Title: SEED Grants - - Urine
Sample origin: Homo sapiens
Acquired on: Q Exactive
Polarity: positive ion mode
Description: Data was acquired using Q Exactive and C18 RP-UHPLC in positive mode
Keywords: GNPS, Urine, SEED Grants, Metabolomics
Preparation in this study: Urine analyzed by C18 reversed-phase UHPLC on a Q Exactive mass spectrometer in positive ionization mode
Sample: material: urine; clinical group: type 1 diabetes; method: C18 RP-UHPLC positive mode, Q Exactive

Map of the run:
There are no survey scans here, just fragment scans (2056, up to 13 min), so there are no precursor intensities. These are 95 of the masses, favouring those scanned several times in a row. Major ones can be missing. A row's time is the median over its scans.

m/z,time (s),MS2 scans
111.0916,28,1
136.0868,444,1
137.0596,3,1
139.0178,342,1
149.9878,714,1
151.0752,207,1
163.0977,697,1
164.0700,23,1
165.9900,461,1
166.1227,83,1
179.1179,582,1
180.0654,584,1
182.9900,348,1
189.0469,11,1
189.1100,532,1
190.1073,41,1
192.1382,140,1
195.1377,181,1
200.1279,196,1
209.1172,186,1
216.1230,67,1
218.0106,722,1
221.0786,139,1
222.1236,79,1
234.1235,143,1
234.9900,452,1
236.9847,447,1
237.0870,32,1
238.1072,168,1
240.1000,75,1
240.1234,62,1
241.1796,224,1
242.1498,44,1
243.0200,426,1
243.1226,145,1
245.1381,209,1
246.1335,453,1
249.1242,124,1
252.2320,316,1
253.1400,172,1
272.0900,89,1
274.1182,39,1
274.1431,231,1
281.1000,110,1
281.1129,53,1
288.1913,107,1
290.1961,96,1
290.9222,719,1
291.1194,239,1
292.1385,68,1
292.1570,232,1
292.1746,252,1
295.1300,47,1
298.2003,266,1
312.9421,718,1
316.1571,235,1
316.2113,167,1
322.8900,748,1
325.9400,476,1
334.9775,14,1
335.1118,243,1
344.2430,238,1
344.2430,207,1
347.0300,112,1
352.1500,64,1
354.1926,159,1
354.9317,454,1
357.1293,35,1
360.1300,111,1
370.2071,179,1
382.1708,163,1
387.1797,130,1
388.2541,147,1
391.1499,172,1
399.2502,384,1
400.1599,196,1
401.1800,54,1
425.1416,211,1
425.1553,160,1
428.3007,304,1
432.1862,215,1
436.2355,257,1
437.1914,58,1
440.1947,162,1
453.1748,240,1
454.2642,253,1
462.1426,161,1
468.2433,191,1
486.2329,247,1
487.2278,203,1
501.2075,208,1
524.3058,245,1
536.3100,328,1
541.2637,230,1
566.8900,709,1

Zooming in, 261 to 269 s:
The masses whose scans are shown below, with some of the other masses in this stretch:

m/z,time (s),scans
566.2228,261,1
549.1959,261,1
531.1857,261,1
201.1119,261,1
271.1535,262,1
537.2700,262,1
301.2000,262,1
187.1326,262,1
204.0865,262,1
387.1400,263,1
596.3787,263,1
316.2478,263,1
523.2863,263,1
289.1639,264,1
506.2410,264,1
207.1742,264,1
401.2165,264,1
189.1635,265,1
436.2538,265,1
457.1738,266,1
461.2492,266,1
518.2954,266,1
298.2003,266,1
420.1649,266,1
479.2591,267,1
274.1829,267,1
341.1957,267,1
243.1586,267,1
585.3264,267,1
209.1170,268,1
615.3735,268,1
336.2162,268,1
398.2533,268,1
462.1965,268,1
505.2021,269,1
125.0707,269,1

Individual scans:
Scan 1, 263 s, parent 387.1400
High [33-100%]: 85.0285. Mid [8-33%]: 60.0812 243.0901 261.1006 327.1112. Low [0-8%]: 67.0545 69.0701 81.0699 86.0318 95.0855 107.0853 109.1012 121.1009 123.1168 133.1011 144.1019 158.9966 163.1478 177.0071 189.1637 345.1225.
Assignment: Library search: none. No confident formula. By mass alone: 109.1012 C8H13+, 95.0855 C7H11+, 85.0285 C4H5O2+, 81.0699 C6H9+, 60.0812 C3H10N+. Commonly read as 85.0285 (the acylcarnitine marker), though other structures fit.

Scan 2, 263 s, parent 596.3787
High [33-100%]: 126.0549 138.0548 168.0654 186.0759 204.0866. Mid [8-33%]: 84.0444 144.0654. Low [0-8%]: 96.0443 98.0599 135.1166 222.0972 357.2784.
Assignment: [M+H]+ of C32H53NO9; a weak lead is CC(=O)NC1C(OC2CC3C4CCC(C(C)CCC(=O)O)C4(C)CCC3C3(C)CCC(O)CC23)OC(CO)C(O)C1O or something close to it. (p = 0.52). Likely class: Steroids and steroid derivatives.
Peaks: 357.2784 C24H37O2+; 222.0972 C8H16NO6+; 204.0866 C8H14NO5+; 186.0759 C8H12NO4+; 168.0654 C8H10NO3+; 144.0654 C6H10NO3+; 138.0548 C7H8NO2+; 126.0549 C6H8NO2+; 98.0599 C5H8NO+; 84.0444 C4H6NO+
Chance of each structure for C32H53NO9 [M+H]+: CC(=O)NC1C(OC2CC3C4CCC(C(C)CCC(=O)O)C4(C)CCC3C3(C)CCC(O)CC23)OC(CO)C(O)C1O (0.11); CC(=O)NC1C(OC2CCC3(C)C(C2)CC(O)C2C3CCC3(C)C(C(C)CCC(=O)O)CCC23)OC(CO)C(O)C1O (0.08); CC(=O)NC1C(OC2CC3CC(O)CCC3(C)C3CCC4(C)C(C(C)CCC(=O)O)CCC4C23)OC(CO)C(O)C1O (0.05); CC(=O)NC1C(OC2CCC3(C)C(CCC4C3CC(O)C3(C)C(C(C)CCC(=O)O)CCC43)C2)OC(CO)C(O)C1O (0.05); CC(=O)NC1C(OC2CCC3(C)C(C2)C(O)CC2C4CCC(C(C)CCC(=O)O)C4(C)CCC23)OC(CO)C(O)C1O (0.04); none of these (0.67)

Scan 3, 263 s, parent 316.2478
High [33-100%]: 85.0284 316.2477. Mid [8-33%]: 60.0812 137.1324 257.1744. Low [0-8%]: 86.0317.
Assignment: Lipid CAR 10:0 (C17H33NO4, [M+H]+), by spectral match. Branching and the place of the chain on the backbone are not determined. Belongs to acylcarnitine.
Peaks: 316.2477 precursor; 257.1744 C14H25O4+; 85.0284 C4H5O2+; 60.0812 C3H10N+

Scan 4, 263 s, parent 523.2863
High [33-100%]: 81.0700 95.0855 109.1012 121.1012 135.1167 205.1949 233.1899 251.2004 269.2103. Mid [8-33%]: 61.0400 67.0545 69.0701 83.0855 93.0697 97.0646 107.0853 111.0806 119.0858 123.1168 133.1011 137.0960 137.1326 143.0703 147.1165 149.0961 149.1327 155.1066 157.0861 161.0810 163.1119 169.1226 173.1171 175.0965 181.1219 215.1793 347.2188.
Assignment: Likely formula C23H39NO11 ([M+NH4]+, ion C23H43N2O11+). (p = 0.77).
Peaks: 347.2188 C16H31N2O6+; 269.2103 C16H29O3+; 251.2004 C16H27O2+; 233.1899 C16H25O+; 215.1793 C16H23+; 205.1949 C15H25+; 181.1219 C11H17O2+; 175.0965 C8H15O4+; 173.1171 C9H17O3+; 169.1226 C10H17O2+; 163.1119 C11H15O+; 161.0810 C7H13O4+; 157.0861 C8H13O3+; 155.1066 C9H15O2+; 149.1327 C11H17+; 149.0961 C10H13O+; 147.1165 C11H15+; 143.0703 C7H11O3+; 137.1326 C10H17+; 137.0960 C9H13O+; 135.1167 C10H15+; 133.1011 C10H13+; 123.1168 C9H15+; 121.1012 C9H13+; 119.0858 C9H11+; 111.0806 C7H11O+; 109.1012 C8H13+; 107.0853 C8H11+; 97.0646 C6H9O+; 95.0855 C7H11+; 93.0697 C7H9+; 83.0855 C6H11+; 81.0700 C6H9+; 69.0701 C5H9+; 67.0545 C5H7+

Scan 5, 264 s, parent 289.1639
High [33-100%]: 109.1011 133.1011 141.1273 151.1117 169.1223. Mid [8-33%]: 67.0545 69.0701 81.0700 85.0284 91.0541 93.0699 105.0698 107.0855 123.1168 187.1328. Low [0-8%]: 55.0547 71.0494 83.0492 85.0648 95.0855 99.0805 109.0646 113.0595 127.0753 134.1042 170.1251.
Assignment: Best ion formula, uncertain: C14H25O6+. (p = 0.84).
Peaks: 187.1328 C10H19O3+; 169.1223 C10H17O2+; 151.1117 C10H15O+; 141.1273 C9H17O+; 133.1011 C10H13+; 123.1168 C9H15+; 109.1011 C8H13+; 109.0646 C7H9O+; 107.0855 C8H11+; 105.0698 C8H9+; 95.0855 C7H11+; 93.0699 C7H9+; 91.0541 C7H7+; 85.0284 C4H5O2+; 83.0492 C5H7O+; 81.0700 C6H9+; 71.0494 C4H7O+; 69.0701 C5H9+; 67.0545 C5H7+

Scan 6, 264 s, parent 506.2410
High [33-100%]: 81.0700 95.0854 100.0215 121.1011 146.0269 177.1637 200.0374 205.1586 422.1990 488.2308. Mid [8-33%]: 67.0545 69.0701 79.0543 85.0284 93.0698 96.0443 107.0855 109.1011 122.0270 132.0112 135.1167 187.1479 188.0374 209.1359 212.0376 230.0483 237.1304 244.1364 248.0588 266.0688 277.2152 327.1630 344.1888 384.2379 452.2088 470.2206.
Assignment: Best ion formula, uncertain: C23H40NO9S+. (p = 0.59).
Peaks: 488.2308 C23H38NO8S+; 470.2206 C23H36NO7S+; 452.2088 C23H34NO6S+; 422.1990 C22H32NO5S+; 384.2379 C20H34NO6+; 344.1888 C17H30NO4S+; 327.1630 C17H27O4S+; 277.2152 C18H29O2+; 266.0688 C9H16NO6S+; 248.0588 C9H14NO5S+; 244.1364 C12H22NO2S+; 237.1304 C14H21OS+; 230.0483 C9H12NO4S+; 212.0376 C9H10NO3S+; 209.1359 C13H21S+; 205.1586 C14H21O+; 200.0374 C8H10NO3S+; 188.0374 C7H10NO3S+; 187.1479 C14H19+; 177.1637 C13H21+; 146.0269 C5H8NO2S+; 135.1167 C10H15+; 132.0112 C4H6NO2S+; 122.0270 C3H8NO2S+; 121.1011 C9H13+; 109.1011 C8H13+; 107.0855 C8H11+; 100.0215 C4H6NS+; 96.0443 C5H6NO+; 95.0854 C7H11+; 93.0698 C7H9+; 85.0284 C4H5O2+; 81.0700 C6H9+; 79.0543 C6H7+; 69.0701 C5H9+; 67.0545 C5H7+

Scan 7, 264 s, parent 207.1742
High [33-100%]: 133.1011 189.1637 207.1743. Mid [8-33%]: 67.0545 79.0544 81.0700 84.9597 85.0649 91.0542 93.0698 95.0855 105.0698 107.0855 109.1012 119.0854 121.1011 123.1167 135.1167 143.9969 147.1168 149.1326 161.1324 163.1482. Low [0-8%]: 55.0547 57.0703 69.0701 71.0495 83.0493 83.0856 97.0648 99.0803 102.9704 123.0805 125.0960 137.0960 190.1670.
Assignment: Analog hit: b-Caryophyllene oxide | C=C1CCC2OC2(C)CCC2C1CC2(C)C | [M+H]+ | delta -14.0157 | -CH2. Ion C14H23O+, neutral C14H22O. Reads as one CH2 fewer (demethylated form or lower homolog). Treat the relationship as a lead only.
Peaks: 207.1743 precursor; 189.1637 C14H21+; 163.1482 C12H19+; 161.1324 C12H17+; 149.1326 C11H17+; 147.1168 C11H15+; 137.0960 C9H13O+; 135.1167 C10H15+; 133.1011 C10H13+; 125.0960 C8H13O+; 123.1167 C9H15+; 123.0805 C8H11O+; 121.1011 C9H13+; 119.0854 C9H11+; 109.1012 C8H13+; 107.0855 C8H11+; 105.0698 C8H9+; 97.0648 C6H9O+; 95.0855 C7H11+; 93.0698 C7H9+; 91.0542 C7H7+; 85.0649 C5H9O+; 83.0856 C6H11+; 83.0493 C5H7O+; 81.0700 C6H9+; 79.0544 C6H7+; 71.0495 C4H7O+; 69.0701 C5H9+; 67.0545 C5H7+; 57.0703 C4H9+; 55.0547 C4H7+

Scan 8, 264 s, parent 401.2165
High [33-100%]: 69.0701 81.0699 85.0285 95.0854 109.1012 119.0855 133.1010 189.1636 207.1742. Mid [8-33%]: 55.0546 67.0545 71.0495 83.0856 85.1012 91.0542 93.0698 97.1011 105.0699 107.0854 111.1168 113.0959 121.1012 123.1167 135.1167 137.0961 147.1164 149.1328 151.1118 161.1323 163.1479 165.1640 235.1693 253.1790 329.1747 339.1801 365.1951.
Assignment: Composition C20H33O8+; not identified further. (p = 0.93).
Peaks: 365.1951 C20H29O6+; 339.1801 C18H27O6+; 329.1747 C20H25O4+; 253.1790 C15H25O3+; 235.1693 C15H23O2+; 207.1742 C14H23O+; 189.1636 C14H21+; 165.1640 C12H21+; 163.1479 C12H19+; 161.1323 C12H17+; 151.1118 C10H15O+; 149.1328 C11H17+; 147.1164 C11H15+; 137.0961 C9H13O+; 135.1167 C10H15+; 133.1010 C10H13+; 123.1167 C9H15+; 121.1012 C9H13+; 119.0855 C9H11+; 113.0959 C7H13O+; 111.1168 C8H15+; 109.1012 C8H13+; 107.0854 C8H11+; 105.0699 C8H9+; 97.1011 C7H13+; 95.0854 C7H11+; 93.0698 C7H9+; 91.0542 C7H7+; 85.1012 C6H13+; 85.0285 C4H5O2+; 83.0856 C6H11+; 81.0699 C6H9+; 71.0495 C4H7O+; 69.0701 C5H9+; 67.0545 C5H7+; 55.0546 C4H7+

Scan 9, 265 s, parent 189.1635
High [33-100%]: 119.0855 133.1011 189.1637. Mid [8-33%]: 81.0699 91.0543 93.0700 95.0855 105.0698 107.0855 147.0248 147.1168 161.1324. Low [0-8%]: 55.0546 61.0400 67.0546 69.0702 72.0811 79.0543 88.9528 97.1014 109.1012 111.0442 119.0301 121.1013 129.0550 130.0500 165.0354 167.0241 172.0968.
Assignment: Comes out with scan 7, and the two masses fit one molecule, C14H22O, as [M+H]+ there and [M+H-H2O]+ here. The ion is then C14H21+.
Peaks: 189.1637 precursor; 161.1324 C12H17+; 147.1168 C11H15+; 133.1011 C10H13+; 121.1013 C9H13+; 119.0855 C9H11+; 109.1012 C8H13+; 107.0855 C8H11+; 105.0698 C8H9+; 97.1014 C7H13+; 95.0855 C7H11+; 93.0700 C7H9+; 91.0543 C7H7+; 81.0699 C6H9+; 79.0543 C6H7+; 67.0546 C5H7+

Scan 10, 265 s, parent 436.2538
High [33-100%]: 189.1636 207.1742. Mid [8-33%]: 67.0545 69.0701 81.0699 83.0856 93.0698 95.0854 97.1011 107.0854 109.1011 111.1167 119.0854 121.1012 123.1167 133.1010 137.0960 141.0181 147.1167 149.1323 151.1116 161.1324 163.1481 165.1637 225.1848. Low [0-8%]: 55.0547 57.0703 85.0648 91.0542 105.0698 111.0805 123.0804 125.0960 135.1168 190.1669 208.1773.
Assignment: Likely formula C20H34O9 ([M+NH4]+, ion C20H38NO9+). (p = 0.95).
Peaks: 225.1848 C14H25O2+; 207.1742 C14H23O+; 189.1636 C14H21+; 165.1637 C12H21+; 163.1481 C12H19+; 161.1324 C12H17+; 151.1116 C10H15O+; 149.1323 C11H17+; 147.1167 C11H15+; 141.0181 C6H5O4+; 137.0960 C9H13O+; 135.1168 C10H15+; 133.1010 C10H13+; 125.0960 C8H13O+; 123.1167 C9H15+; 123.0804 C8H11O+; 121.1012 C9H13+; 119.0854 C9H11+; 111.1167 C8H15+; 111.0805 C7H11O+; 109.1011 C8H13+; 107.0854 C8H11+; 105.0698 C8H9+; 97.1011 C7H13+; 95.0854 C7H11+; 93.0698 C7H9+; 91.0542 C7H7+; 85.0648 C5H9O+; 83.0856 C6H11+; 81.0699 C6H9+; 69.0701 C5H9+; 67.0545 C5H7+; 57.0703 C4H9+; 55.0547 C4H7+

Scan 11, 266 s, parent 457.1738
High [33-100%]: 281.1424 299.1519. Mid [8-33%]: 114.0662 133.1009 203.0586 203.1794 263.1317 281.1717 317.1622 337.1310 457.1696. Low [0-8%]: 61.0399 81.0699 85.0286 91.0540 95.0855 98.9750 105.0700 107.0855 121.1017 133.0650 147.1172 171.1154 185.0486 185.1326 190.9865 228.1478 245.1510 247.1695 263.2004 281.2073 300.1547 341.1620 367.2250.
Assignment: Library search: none. No confident formula. Mass differences fit C6H8O6 to 281.1424. By mass alone: 147.1172 C11H15+, 133.1009 C10H13+, 114.0662 C4H8N3O+.

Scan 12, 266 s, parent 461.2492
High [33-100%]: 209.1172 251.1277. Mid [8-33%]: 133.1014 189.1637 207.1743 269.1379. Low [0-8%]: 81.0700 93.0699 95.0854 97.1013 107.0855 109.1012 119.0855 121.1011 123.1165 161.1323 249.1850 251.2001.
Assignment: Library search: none. No confident formula. By mass alone: 161.1323 C12H17+, 133.1014 C10H13+, 123.1165 C9H15+, 121.1011 C9H13+, 119.0855 C9H11+, 109.1012 C8H13+, 95.0854 C7H11+, 93.0699 C7H9+, 81.0700 C6H9+.

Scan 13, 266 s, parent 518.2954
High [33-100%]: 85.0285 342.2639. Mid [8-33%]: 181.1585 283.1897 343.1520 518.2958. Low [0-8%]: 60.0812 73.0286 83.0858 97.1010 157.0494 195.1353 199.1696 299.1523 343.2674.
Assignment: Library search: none. No confident formula. Mass differences fit C6H8O6 to 342.2639. By mass alone: 157.0494 C7H9O4+, 85.0285 C4H5O2+. Commonly read as 85.0285 (the acylcarnitine marker), though other structures fit.

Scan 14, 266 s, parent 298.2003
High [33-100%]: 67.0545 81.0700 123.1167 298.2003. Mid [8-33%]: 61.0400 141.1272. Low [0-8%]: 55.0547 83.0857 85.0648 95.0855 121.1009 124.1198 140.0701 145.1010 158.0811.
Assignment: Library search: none. Tentative formulas, best first: C16H28NO4+, score 0.90. If right, neutral C16H27NO4, [M+H]+. Assuming C16H28NO4+: fragment formulas: 158.0811 C7H12NO3+, 141.1272 C9H17O+, 140.0701 C7H10NO2+, 123.1167 C9H15+, 95.0855 C7H11+, 83.0857 C6H11+, 81.0700 C6H9+, 67.0545 C5H7+, 55.0547 C4H7+.

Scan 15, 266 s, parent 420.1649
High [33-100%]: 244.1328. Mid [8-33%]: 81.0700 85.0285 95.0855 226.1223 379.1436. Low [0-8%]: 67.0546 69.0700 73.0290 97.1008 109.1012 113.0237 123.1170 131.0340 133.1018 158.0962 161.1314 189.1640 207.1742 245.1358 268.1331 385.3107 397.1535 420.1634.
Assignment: Likely formula C21H25NO8 ([M+H]+, ion C21H26NO8+). (p = 0.81).
Peaks: 420.1634 precursor; 244.1328 C15H18NO2+; 226.1223 C15H16NO+; 189.1640 C14H21+; 158.0962 C11H12N+; 109.1012 C8H13+; 97.1008 C7H13+; 95.0855 C7H11+; 85.0285 C4H5O2+; 81.0700 C6H9+; 67.0546 C5H7+

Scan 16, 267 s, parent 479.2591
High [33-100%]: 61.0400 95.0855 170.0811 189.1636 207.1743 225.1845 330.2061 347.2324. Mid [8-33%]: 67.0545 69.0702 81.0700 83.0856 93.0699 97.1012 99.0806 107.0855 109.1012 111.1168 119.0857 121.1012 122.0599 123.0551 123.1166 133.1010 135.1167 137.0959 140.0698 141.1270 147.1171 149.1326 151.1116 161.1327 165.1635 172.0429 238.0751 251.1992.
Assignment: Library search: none. No confident formula. By mass alone: 170.0811 C8H12NO3+, 165.1635 C12H21+, 161.1327 C12H17+, 151.1116 C10H15O+, 149.1326 C11H17+, 147.1171 C11H15+, 141.1270 C9H17O+, 137.0959 C9H13O+, 135.1167 C10H15+, 133.1010 C10H13+, 123.1166 C9H15+, 123.0551 C6H7N2O+, 122.0599 C7H8NO+, 121.1012 C9H13+, 119.0857 C9H11+, 111.1168 C8H15+, 109.1012 C8H13+, 107.0855 C8H11+, 99.0806 C6H11O+, 97.1012 C7H13+, 95.0855 C7H11+, 93.0699 C7H9+, 83.0856 C6H11+, 81.0700 C6H9+, 69.0702 C5H9+, 67.0545 C5H7+.

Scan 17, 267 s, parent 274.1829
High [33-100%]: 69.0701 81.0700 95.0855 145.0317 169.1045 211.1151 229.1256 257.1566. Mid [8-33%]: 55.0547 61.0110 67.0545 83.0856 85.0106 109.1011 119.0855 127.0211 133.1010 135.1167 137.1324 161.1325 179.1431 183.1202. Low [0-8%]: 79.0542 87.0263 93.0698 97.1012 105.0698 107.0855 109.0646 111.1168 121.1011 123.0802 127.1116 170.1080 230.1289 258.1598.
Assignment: Composition C14H28NO2S+; not identified further. (p = 0.93).
Peaks: 257.1566 C14H25O2S+; 229.1256 C12H21O2S+; 211.1151 C12H19OS+; 183.1202 C11H19S+; 179.1431 C12H19O+; 169.1045 C10H17S+; 161.1325 C12H17+; 145.0317 C6H9O2S+; 137.1324 C10H17+; 135.1167 C10H15+; 133.1010 C10H13+; 127.1116 C8H15O+; 127.0211 C6H7OS+; 123.0802 C8H11O+; 121.1011 C9H13+; 119.0855 C9H11+; 111.1168 C8H15+; 109.1011 C8H13+; 109.0646 C7H9O+; 107.0855 C8H11+; 105.0698 C8H9+; 97.1012 C7H13+; 95.0855 C7H11+; 93.0698 C7H9+; 87.0263 C4H7S+; 85.0106 C4H5S+; 83.0856 C6H11+; 81.0700 C6H9+; 79.0542 C6H7+; 69.0701 C5H9+; 67.0545 C5H7+; 61.0110 C2H5S+; 55.0547 C4H7+

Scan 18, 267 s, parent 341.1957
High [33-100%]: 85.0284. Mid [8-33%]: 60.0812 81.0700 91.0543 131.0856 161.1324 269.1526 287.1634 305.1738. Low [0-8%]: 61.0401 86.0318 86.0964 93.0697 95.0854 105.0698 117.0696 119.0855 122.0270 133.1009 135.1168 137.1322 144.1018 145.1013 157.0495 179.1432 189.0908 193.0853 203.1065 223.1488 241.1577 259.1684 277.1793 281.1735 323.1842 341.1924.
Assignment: Composition C18H29O6+; not identified further. (p = 0.95).
Peaks: 341.1924 precursor; 323.1842 C18H27O5+; 305.1738 C18H25O4+; 287.1634 C18H23O3+; 277.1793 C17H25O3+; 269.1526 C18H21O2+; 259.1684 C17H23O2+; 223.1488 C17H19+; 193.0853 C11H13O3+; 179.1432 C12H19O+; 161.1324 C12H17+; 157.0495 C7H9O4+; 135.1168 C10H15+; 133.1009 C10H13+; 131.0856 C10H11+; 119.0855 C9H11+; 117.0696 C9H9+; 105.0698 C8H9+; 95.0854 C7H11+; 93.0697 C7H9+; 91.0543 C7H7+; 85.0284 C4H5O2+; 81.0700 C6H9+

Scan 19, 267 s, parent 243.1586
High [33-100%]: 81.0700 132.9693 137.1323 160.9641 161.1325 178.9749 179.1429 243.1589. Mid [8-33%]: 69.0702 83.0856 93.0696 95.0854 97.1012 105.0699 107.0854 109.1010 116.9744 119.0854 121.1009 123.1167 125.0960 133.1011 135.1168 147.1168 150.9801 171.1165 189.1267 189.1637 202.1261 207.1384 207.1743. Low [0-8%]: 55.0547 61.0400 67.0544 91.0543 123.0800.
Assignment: Composition C13H23O4+; not identified further. (p = 0.99).
Peaks: 243.1589 precursor; 207.1384 C13H19O2+; 189.1267 C13H17O+; 179.1429 C12H19O+; 171.1165 C13H15+; 161.1325 C12H17+; 147.1168 C11H15+; 137.1323 C10H17+; 135.1168 C10H15+; 133.1011 C10H13+; 125.0960 C8H13O+; 123.1167 C9H15+; 123.0800 C8H11O+; 121.1009 C9H13+; 119.0854 C9H11+; 109.1010 C8H13+; 107.0854 C8H11+; 105.0699 C8H9+; 97.1012 C7H13+; 95.0854 C7H11+; 93.0696 C7H9+; 91.0543 C7H7+; 83.0856 C6H11+; 81.0700 C6H9+; 69.0702 C5H9+; 67.0544 C5H7+; 55.0547 C4H7+

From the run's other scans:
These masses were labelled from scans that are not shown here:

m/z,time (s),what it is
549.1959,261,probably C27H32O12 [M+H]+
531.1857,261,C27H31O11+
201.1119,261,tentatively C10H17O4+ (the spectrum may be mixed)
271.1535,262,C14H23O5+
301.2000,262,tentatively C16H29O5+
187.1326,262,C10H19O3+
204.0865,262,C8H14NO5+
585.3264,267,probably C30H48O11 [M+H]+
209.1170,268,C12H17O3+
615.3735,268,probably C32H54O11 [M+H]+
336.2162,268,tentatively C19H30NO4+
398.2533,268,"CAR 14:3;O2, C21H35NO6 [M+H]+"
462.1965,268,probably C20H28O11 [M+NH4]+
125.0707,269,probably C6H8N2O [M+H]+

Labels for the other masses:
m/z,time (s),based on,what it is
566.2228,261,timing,probably [M+NH4]+ of the molecule that gives 549.1959 (C27H32O12)
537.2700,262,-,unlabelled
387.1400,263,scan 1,unlabelled
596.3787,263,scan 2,"tentatively CC(=O)NC1C(OC2CC3C4CCC(C(C)CCC(=O)O)C4(C)CCC3C3(C)CCC(O)CC23)OC(CO)C(O)C1O or an isomer, C32H53NO9 [M+H]+"
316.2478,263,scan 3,"putatively CAR 10:0, C17H33NO4 [M+H]+"
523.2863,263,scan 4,probably C23H39NO11 [M+NH4]+
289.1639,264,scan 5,tentatively C14H25O6+
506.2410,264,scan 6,tentatively C23H40NO9S+
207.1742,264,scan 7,probably C14H22O [M+H]+
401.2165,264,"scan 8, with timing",probably [M+H-H2O]+ of the molecule that gives 436.2538 (C20H34O9)
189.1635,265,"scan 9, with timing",probably [M+H-H2O]+ of the molecule that gives 207.1742 (C14H22O)
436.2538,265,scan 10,probably C20H34O9 [M+NH4]+
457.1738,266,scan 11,unlabelled
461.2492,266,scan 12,unlabelled
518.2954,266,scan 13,unlabelled
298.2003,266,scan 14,unlabelled
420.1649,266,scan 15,probably C21H25NO8 [M+H]+
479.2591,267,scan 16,unlabelled
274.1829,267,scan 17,C14H28NO2S+
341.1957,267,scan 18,C18H29O6+
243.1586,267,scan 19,C13H23O4+
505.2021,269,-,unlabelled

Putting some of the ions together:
- At 261 s, 2 masses probably come from one molecule, C27H32O12: 549.1959 [M+H]+ and 566.2228 [M+NH4]+.
- At 264 s, 2 masses probably come from one molecule, C14H22O: 207.1742 [M+H]+ and 189.1635 [M+H-H2O]+.
- At 265 s, 2 masses probably come from one molecule, C20H34O9: 436.2538 [M+NH4]+ and 401.2165 [M+H-H2O]+.